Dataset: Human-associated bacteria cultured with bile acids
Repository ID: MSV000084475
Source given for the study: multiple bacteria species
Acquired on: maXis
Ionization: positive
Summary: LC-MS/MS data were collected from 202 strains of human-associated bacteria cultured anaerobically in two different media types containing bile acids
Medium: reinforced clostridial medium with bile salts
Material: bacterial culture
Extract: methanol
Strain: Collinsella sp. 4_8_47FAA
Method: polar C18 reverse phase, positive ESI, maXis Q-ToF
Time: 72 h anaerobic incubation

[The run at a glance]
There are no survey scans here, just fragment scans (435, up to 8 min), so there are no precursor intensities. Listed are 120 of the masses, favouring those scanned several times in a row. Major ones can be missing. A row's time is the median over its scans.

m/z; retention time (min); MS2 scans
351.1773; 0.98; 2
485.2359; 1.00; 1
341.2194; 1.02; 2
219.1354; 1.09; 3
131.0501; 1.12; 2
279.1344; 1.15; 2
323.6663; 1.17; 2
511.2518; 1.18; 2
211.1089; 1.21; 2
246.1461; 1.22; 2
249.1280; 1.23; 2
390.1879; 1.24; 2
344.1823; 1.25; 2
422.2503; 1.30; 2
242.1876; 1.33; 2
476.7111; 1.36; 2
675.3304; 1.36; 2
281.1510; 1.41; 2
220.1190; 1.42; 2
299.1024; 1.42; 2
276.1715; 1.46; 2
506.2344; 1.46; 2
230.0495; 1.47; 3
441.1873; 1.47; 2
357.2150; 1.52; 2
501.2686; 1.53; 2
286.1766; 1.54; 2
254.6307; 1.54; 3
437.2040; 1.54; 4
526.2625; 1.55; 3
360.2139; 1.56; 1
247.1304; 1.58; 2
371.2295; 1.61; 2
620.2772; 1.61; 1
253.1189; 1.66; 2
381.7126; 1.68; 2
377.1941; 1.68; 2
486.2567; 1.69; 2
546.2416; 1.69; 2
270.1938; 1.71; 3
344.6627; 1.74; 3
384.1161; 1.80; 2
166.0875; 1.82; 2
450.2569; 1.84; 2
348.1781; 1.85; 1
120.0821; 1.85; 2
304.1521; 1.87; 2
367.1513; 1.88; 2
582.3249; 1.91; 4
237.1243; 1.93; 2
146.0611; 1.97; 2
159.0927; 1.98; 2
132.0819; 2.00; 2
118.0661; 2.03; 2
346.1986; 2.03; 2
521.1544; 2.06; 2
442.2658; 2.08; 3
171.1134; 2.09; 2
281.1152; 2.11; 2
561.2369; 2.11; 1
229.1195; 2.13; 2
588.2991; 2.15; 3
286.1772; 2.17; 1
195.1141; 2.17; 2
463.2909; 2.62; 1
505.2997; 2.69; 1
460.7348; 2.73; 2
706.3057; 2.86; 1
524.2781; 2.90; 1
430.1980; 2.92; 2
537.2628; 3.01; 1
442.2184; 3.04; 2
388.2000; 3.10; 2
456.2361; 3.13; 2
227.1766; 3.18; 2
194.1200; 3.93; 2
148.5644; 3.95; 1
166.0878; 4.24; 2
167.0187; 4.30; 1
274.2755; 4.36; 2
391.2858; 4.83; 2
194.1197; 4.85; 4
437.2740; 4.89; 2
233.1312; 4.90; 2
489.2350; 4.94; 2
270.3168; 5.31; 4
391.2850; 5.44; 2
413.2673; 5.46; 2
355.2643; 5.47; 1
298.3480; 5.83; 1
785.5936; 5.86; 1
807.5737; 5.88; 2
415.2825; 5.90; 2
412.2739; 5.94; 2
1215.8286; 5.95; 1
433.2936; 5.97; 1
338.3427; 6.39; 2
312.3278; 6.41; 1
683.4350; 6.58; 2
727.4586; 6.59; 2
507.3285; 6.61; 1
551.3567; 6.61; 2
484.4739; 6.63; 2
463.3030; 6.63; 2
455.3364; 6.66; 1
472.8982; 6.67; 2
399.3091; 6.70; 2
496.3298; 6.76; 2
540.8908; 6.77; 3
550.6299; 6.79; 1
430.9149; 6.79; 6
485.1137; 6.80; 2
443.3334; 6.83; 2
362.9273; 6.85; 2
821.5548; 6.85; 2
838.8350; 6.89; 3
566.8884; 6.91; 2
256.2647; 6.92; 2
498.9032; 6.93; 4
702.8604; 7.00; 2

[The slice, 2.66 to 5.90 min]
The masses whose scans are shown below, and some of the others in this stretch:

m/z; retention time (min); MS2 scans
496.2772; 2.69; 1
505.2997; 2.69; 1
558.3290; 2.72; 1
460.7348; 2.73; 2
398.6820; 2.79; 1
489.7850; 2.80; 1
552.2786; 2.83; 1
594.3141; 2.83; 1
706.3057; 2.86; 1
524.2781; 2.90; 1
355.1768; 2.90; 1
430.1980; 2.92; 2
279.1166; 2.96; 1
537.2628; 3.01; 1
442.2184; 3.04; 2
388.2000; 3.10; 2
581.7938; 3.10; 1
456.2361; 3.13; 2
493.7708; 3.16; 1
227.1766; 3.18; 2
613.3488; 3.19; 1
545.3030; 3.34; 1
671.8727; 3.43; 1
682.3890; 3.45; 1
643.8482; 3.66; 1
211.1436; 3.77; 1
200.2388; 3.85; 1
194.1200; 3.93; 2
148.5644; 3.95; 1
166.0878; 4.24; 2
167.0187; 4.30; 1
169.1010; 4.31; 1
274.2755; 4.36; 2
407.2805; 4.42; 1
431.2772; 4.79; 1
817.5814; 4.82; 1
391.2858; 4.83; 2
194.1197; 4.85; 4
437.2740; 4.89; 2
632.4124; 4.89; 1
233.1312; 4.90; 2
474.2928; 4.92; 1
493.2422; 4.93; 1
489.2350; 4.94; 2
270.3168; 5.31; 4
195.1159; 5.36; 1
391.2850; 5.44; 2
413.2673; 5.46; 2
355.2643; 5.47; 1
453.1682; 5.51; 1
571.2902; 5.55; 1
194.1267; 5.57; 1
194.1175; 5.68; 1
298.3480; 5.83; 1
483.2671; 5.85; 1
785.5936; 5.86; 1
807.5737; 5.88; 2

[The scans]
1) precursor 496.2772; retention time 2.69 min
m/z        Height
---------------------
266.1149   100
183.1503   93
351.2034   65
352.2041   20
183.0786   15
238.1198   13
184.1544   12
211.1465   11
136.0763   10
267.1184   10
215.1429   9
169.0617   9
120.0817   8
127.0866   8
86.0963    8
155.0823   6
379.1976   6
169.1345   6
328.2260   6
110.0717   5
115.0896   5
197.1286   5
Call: Likely formula C23H37N5O7 ([M+H]+, ion C23H38N5O7+). (p = 0.97).
Ranked candidates for C23H37N5O7 [M+H]+:
- CCC(C)C(NC(=O)C1CCCN1C(=O)CNC(=O)C1CCC(=O)N1)C(=O)NC(C(=O)O)C(C)C (in silico) (15%)
- CC(C)CC(NC(=O)C1CCCN1C(=O)CNC(=O)C1CCC(=O)N1)C(=O)NC(C(=O)O)C(C)C (in silico) (4%)
- not listed (81%)

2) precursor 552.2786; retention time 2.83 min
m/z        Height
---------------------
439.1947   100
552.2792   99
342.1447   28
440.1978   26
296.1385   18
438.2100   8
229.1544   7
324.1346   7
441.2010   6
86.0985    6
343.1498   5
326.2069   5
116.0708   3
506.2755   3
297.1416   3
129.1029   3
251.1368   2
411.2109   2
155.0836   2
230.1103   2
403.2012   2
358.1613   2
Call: Assigned product ions: 439.1947 C21H28N4NaO5+, 438.2100 C21H29N5NaO4+, 324.1346 C18H18N3O3+, 229.1544 C11H21N2O3+. Likely formula C27H39N5O6 ([M+Na]+, ion C27H39N5NaO6+). (p = 0.98).
Ranked candidates for C27H39N5O6 [M+Na]+:
- CCC(C)C(NC(=O)C1CCCN1C(=O)C(Cc1ccccc1)NC(=O)C1CCCN1C(=O)CN)C(=O)O (48%)
- CC(C)CC(NC(=O)C1CCCN1C(=O)C(Cc1ccccc1)NC(=O)C1CCCN1C(=O)CN)C(=O)O (11%)
- not listed (41%)

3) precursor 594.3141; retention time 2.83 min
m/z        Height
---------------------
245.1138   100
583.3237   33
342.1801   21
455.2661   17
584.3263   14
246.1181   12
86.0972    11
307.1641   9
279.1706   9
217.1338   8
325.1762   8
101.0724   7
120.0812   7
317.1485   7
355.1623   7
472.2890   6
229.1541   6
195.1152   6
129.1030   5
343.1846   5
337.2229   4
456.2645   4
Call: Low-mass fragments fit 120.0812 C8H10N+, 86.0972 C5H12N+. No confident formula. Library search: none.

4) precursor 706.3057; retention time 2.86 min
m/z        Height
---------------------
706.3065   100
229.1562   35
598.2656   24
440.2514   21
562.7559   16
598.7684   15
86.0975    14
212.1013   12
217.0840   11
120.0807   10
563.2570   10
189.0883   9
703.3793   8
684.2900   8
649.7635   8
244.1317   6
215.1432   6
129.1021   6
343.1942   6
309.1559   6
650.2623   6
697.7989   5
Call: Formula only (level 4): C38H37F2N9O3, [M+H]+.

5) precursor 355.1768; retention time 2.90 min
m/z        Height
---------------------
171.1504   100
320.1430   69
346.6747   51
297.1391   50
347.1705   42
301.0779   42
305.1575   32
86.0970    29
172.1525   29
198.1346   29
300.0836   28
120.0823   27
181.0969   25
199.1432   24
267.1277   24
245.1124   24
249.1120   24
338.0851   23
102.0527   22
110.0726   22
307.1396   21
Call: Ion formula probably C19H23N4O3+. This scan alone may not settle the call. Much of the strong signal is not assigned to this ion.

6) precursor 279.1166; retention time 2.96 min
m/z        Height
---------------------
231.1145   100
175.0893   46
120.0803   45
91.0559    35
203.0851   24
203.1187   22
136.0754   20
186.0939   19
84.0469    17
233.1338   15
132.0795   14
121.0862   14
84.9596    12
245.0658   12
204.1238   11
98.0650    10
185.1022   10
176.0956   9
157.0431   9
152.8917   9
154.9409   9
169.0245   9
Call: Peaks explained: 203.0851 C8H15N2O2S+, 175.0893 C7H15N2OS+, 120.0803 C8H10N+. Ion formula probably C14H19N2O2S+.

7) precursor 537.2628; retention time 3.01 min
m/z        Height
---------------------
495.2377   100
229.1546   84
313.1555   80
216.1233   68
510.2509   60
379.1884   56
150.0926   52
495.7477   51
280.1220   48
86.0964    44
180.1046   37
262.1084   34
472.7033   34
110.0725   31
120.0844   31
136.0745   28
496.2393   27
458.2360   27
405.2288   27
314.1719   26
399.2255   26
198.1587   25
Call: Losses from the precursor: HCN to 510.2509. Low-mass fragments fit 86.0964 C5H12N+. No confident formula. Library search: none.

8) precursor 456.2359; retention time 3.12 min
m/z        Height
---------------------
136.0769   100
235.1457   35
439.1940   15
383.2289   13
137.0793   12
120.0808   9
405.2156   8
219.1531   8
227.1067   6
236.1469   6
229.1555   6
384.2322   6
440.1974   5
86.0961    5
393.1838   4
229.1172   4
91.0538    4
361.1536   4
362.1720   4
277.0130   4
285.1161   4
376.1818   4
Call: Low-mass fragments fit 120.0808 C8H10N+, 86.0961 C5H12N+. No confident formula. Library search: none.

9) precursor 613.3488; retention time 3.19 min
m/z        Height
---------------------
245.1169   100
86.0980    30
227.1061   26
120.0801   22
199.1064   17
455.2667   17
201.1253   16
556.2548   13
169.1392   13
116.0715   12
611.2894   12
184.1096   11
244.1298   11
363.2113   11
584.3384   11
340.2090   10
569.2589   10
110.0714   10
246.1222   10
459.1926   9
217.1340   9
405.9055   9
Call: Low-mass fragments fit 120.0801 C8H10N+, 116.0715 C5H10NO2+. No confident formula. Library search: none.

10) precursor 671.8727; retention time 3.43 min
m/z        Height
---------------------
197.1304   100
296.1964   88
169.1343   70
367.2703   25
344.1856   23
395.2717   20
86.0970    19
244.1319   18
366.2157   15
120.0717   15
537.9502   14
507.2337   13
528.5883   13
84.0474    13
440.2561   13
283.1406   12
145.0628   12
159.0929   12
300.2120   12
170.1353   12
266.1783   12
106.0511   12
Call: Low-mass fragments fit 169.1343 C9H17N2O+, 86.0970 C5H12N+. No confident formula. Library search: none.

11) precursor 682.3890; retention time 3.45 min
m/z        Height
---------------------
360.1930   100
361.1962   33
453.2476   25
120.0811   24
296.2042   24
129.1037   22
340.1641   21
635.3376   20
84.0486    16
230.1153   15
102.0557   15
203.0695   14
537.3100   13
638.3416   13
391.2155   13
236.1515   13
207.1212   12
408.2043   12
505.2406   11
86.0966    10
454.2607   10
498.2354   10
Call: Low-mass fragments fit 120.0811 C8H10N+, 102.0557 C4H8NO2+, 86.0966 C5H12N+. No confident formula. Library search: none.

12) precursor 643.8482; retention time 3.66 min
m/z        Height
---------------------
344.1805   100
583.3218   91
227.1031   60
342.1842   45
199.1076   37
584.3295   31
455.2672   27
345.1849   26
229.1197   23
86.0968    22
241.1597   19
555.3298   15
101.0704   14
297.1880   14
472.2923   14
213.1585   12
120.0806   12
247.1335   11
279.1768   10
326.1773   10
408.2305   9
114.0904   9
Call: Low-mass fragments fit 120.0806 C8H10N+, 101.0704 C4H9N2O+, 86.0968 C5H12N+. No confident formula. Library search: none.

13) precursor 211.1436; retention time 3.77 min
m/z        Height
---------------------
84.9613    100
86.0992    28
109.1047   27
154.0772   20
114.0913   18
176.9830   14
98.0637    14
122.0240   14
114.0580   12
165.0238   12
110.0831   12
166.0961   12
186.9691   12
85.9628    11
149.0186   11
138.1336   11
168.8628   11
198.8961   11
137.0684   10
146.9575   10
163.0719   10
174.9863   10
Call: Ion formula probably C11H19N2O2+. Much of the strong signal is not assigned to this ion.

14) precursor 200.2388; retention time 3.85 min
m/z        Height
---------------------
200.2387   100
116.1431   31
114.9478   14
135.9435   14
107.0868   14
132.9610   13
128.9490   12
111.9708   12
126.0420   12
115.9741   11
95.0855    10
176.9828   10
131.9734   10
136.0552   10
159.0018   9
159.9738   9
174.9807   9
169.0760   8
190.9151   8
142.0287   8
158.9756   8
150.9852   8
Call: Low-mass fragments fit 116.1431 C7H18N+. No confident formula. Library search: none.

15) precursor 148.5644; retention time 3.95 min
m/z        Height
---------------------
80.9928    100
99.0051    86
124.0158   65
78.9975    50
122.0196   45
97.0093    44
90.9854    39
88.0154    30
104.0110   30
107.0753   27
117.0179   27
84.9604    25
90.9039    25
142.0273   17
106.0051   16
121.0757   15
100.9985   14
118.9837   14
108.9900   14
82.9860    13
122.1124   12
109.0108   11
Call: No confident formula. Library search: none.

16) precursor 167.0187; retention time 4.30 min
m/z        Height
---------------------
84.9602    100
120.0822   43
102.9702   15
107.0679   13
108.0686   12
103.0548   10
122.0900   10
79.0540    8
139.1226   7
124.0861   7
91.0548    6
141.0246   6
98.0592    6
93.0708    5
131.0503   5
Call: No confident formula. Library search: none.

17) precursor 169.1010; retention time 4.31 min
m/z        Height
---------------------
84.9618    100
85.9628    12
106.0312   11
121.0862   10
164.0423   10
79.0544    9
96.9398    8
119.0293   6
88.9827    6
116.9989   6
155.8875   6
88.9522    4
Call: Ion formula probably C13H13+. May be an in-source fragment. Much of the strong signal is not assigned to this ion.

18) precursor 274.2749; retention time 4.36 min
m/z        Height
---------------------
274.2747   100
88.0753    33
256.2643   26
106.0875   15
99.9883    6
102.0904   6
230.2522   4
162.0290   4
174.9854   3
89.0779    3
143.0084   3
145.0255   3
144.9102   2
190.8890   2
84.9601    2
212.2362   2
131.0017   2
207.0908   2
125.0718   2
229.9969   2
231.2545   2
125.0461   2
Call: Likely formula C16H35NO2 ([M+H]+, ion C16H36NO2+). (p = 0.90).
Ranked candidates:
- Lauryldiethanolamine, CCCCCCCCCCCCN(CCO)CCO as [M+H]+ (38%)
- Palmitic acid, CCCCCCCCCCCCCCCC(=O)O as [M+NH4]+ (12%)
- not listed (50%)

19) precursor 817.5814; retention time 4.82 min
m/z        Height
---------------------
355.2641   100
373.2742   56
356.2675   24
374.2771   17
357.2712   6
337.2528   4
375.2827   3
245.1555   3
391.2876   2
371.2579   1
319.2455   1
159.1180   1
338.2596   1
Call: Ion formula C48H81O10+; adduct and structure open. (p = 1.00)

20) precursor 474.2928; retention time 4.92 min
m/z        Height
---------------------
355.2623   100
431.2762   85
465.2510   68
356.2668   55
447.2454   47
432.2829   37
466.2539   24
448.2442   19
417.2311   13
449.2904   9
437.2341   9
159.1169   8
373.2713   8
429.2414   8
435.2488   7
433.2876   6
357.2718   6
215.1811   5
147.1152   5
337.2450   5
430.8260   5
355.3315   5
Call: Losses from the precursor: C2H2O to 432.2829. Low-mass fragments fit 159.1169 C12H15+. No confident formula. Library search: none.

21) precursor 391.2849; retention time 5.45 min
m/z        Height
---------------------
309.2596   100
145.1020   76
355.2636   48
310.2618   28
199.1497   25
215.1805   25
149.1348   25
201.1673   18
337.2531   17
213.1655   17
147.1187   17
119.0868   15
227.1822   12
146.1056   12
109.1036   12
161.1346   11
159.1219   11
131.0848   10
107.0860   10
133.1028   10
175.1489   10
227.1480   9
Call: Losses: H4O2 (two waters) to 355.2636. Putatively 12-Ketolithocholic acid (C24H38O4, [M+H]+): CC(CCC(=O)O)C1CCC2C3CCC4CC(O)CCC4(C)C3CC(=O)C12C

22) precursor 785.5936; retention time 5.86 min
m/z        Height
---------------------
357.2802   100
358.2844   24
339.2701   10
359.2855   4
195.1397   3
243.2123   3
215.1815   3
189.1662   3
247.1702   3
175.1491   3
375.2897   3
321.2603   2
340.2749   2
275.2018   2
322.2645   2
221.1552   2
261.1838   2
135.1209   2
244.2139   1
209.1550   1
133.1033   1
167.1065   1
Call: Ion formula C48H81O8+; adduct and structure open. (p = 1.00)

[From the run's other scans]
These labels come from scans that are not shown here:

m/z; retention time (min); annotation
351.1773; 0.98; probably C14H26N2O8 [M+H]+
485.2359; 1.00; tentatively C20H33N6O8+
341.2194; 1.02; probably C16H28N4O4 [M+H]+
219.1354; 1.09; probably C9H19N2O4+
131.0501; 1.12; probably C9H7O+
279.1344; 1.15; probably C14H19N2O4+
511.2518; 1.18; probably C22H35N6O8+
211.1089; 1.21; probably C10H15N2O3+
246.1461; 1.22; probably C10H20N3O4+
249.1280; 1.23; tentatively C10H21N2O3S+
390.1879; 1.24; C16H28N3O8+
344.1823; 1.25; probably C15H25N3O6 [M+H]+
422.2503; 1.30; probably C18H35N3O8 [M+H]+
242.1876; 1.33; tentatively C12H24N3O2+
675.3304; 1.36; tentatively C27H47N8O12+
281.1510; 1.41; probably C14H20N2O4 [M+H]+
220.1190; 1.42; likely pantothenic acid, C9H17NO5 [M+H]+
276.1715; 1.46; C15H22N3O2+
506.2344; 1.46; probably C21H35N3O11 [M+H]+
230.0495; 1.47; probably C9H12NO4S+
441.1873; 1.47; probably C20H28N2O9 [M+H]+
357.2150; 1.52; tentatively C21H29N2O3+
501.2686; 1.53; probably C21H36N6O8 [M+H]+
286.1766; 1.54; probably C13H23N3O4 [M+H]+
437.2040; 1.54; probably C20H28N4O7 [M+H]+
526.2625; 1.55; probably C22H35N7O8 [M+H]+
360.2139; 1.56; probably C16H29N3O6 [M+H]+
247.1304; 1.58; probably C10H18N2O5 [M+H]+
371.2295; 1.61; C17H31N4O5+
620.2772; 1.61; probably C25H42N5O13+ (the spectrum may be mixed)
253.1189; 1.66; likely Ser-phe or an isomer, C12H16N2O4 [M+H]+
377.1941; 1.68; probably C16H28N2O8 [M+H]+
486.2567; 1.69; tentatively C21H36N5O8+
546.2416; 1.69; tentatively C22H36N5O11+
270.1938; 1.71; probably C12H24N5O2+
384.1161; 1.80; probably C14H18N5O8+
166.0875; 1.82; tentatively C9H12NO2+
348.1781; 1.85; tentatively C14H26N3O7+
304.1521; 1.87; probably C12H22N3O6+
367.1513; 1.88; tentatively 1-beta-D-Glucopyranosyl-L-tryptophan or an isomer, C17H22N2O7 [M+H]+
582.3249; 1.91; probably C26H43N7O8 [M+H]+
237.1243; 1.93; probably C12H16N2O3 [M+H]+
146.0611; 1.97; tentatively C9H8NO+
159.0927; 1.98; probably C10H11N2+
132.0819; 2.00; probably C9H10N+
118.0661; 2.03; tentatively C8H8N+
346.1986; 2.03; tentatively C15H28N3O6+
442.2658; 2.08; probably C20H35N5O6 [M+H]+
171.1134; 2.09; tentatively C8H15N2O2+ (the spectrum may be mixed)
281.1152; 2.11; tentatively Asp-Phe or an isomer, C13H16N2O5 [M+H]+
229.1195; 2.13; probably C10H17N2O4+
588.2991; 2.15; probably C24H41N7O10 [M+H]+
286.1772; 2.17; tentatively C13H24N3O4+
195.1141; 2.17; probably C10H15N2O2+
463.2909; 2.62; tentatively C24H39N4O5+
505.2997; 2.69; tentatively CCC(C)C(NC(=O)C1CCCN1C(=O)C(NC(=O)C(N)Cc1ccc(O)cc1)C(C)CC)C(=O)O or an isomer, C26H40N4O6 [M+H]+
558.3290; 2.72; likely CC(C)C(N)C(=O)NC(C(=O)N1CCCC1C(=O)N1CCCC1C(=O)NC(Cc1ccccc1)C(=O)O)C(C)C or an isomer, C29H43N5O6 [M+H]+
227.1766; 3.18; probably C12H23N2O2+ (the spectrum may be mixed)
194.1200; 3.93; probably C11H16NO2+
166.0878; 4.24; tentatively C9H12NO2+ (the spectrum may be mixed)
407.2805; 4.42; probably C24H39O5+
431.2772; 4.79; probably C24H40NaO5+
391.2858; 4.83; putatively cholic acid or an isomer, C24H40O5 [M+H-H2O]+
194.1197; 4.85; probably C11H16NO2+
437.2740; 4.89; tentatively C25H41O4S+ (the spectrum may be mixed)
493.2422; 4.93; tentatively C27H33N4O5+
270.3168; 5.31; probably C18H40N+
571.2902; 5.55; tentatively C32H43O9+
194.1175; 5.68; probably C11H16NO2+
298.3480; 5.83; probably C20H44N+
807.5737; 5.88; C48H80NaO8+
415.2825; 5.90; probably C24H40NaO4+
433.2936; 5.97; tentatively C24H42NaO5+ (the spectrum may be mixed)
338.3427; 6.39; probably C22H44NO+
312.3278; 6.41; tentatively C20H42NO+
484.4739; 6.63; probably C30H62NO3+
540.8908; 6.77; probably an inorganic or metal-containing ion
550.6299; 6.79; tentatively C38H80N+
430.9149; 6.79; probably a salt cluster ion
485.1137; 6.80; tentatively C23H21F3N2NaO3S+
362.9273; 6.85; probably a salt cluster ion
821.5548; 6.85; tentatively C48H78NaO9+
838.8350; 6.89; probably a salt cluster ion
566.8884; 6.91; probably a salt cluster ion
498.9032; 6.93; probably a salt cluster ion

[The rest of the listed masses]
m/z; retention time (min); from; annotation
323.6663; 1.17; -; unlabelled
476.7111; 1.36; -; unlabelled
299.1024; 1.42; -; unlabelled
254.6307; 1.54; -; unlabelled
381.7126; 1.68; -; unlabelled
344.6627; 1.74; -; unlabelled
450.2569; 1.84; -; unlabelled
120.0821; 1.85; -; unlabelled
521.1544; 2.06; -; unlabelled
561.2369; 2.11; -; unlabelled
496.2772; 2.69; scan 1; probably C23H37N5O7 [M+H]+
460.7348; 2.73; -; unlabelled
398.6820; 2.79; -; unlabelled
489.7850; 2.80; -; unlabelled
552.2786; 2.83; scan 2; probably C27H39N5O6 [M+Na]+
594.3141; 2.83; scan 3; unlabelled
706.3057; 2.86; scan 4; probably C38H37F2N9O3 [M+H]+
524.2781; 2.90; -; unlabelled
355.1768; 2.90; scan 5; tentatively C19H23N4O3+ (the spectrum may be mixed)
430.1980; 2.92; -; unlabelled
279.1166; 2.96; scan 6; tentatively C14H19N2O2S+
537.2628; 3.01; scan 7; unlabelled
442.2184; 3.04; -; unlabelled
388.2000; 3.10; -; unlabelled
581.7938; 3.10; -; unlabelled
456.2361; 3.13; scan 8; unlabelled
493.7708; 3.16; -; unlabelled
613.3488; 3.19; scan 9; unlabelled
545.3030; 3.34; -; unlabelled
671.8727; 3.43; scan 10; unlabelled
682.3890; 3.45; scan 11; unlabelled
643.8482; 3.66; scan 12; unlabelled
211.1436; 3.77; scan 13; tentatively C11H19N2O2+ (the spectrum may be mixed)
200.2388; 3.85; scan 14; unlabelled
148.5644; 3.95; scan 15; unlabelled
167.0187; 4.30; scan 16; unlabelled
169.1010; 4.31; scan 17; tentatively C13H13+ (the spectrum may be mixed)
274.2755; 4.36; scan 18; probably C16H35NO2 [M+H]+
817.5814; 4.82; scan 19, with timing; probably [2M+H]+ of the molecule that gives 391.2858 (putatively cholic acid or an isomer)
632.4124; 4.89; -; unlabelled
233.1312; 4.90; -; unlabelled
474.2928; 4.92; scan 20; unlabelled
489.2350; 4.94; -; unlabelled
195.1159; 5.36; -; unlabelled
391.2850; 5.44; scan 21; putatively 12-Ketolithocholic acid, C24H38O4 [M+H]+
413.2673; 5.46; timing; probably [M+Na]+ of the molecule that gives 391.2850 (putatively 12-Ketolithocholic acid)
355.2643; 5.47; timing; probably [M+H-2H2O]+ of the molecule that gives 391.2850 (putatively 12-Ketolithocholic acid)
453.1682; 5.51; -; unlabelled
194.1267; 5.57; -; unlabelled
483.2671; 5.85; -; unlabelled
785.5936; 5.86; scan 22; C48H81O8+
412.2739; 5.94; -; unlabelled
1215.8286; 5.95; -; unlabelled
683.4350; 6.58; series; likely an ethoxylated polymer, one of a series with steps of C2H4O
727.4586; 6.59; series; likely an ethoxylated polymer, one of a series with steps of C2H4O
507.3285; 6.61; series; likely an ethoxylated polymer, one of a series with steps of C2H4O
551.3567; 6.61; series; likely an ethoxylated polymer, one of a series with steps of C2H4O
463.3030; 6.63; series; likely an ethoxylated polymer, one of a series with steps of C2H4O
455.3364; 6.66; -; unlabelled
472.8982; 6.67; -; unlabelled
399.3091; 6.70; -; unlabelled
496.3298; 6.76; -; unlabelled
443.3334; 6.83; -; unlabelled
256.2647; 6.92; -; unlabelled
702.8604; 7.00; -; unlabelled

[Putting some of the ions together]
- At 4.83 min, 2 masses probably come from one molecule, putatively cholic acid or an isomer (C24H40O5): 391.2858 [M+H-H2O]+ and 817.5814 [2M+H]+.
- At 5.44 min, 3 masses probably come from one molecule, putatively 12-Ketolithocholic acid (C24H38O4): 391.2850 [M+H]+, 413.2673 [M+Na]+ and 355.2643 [M+H-2H2O]+.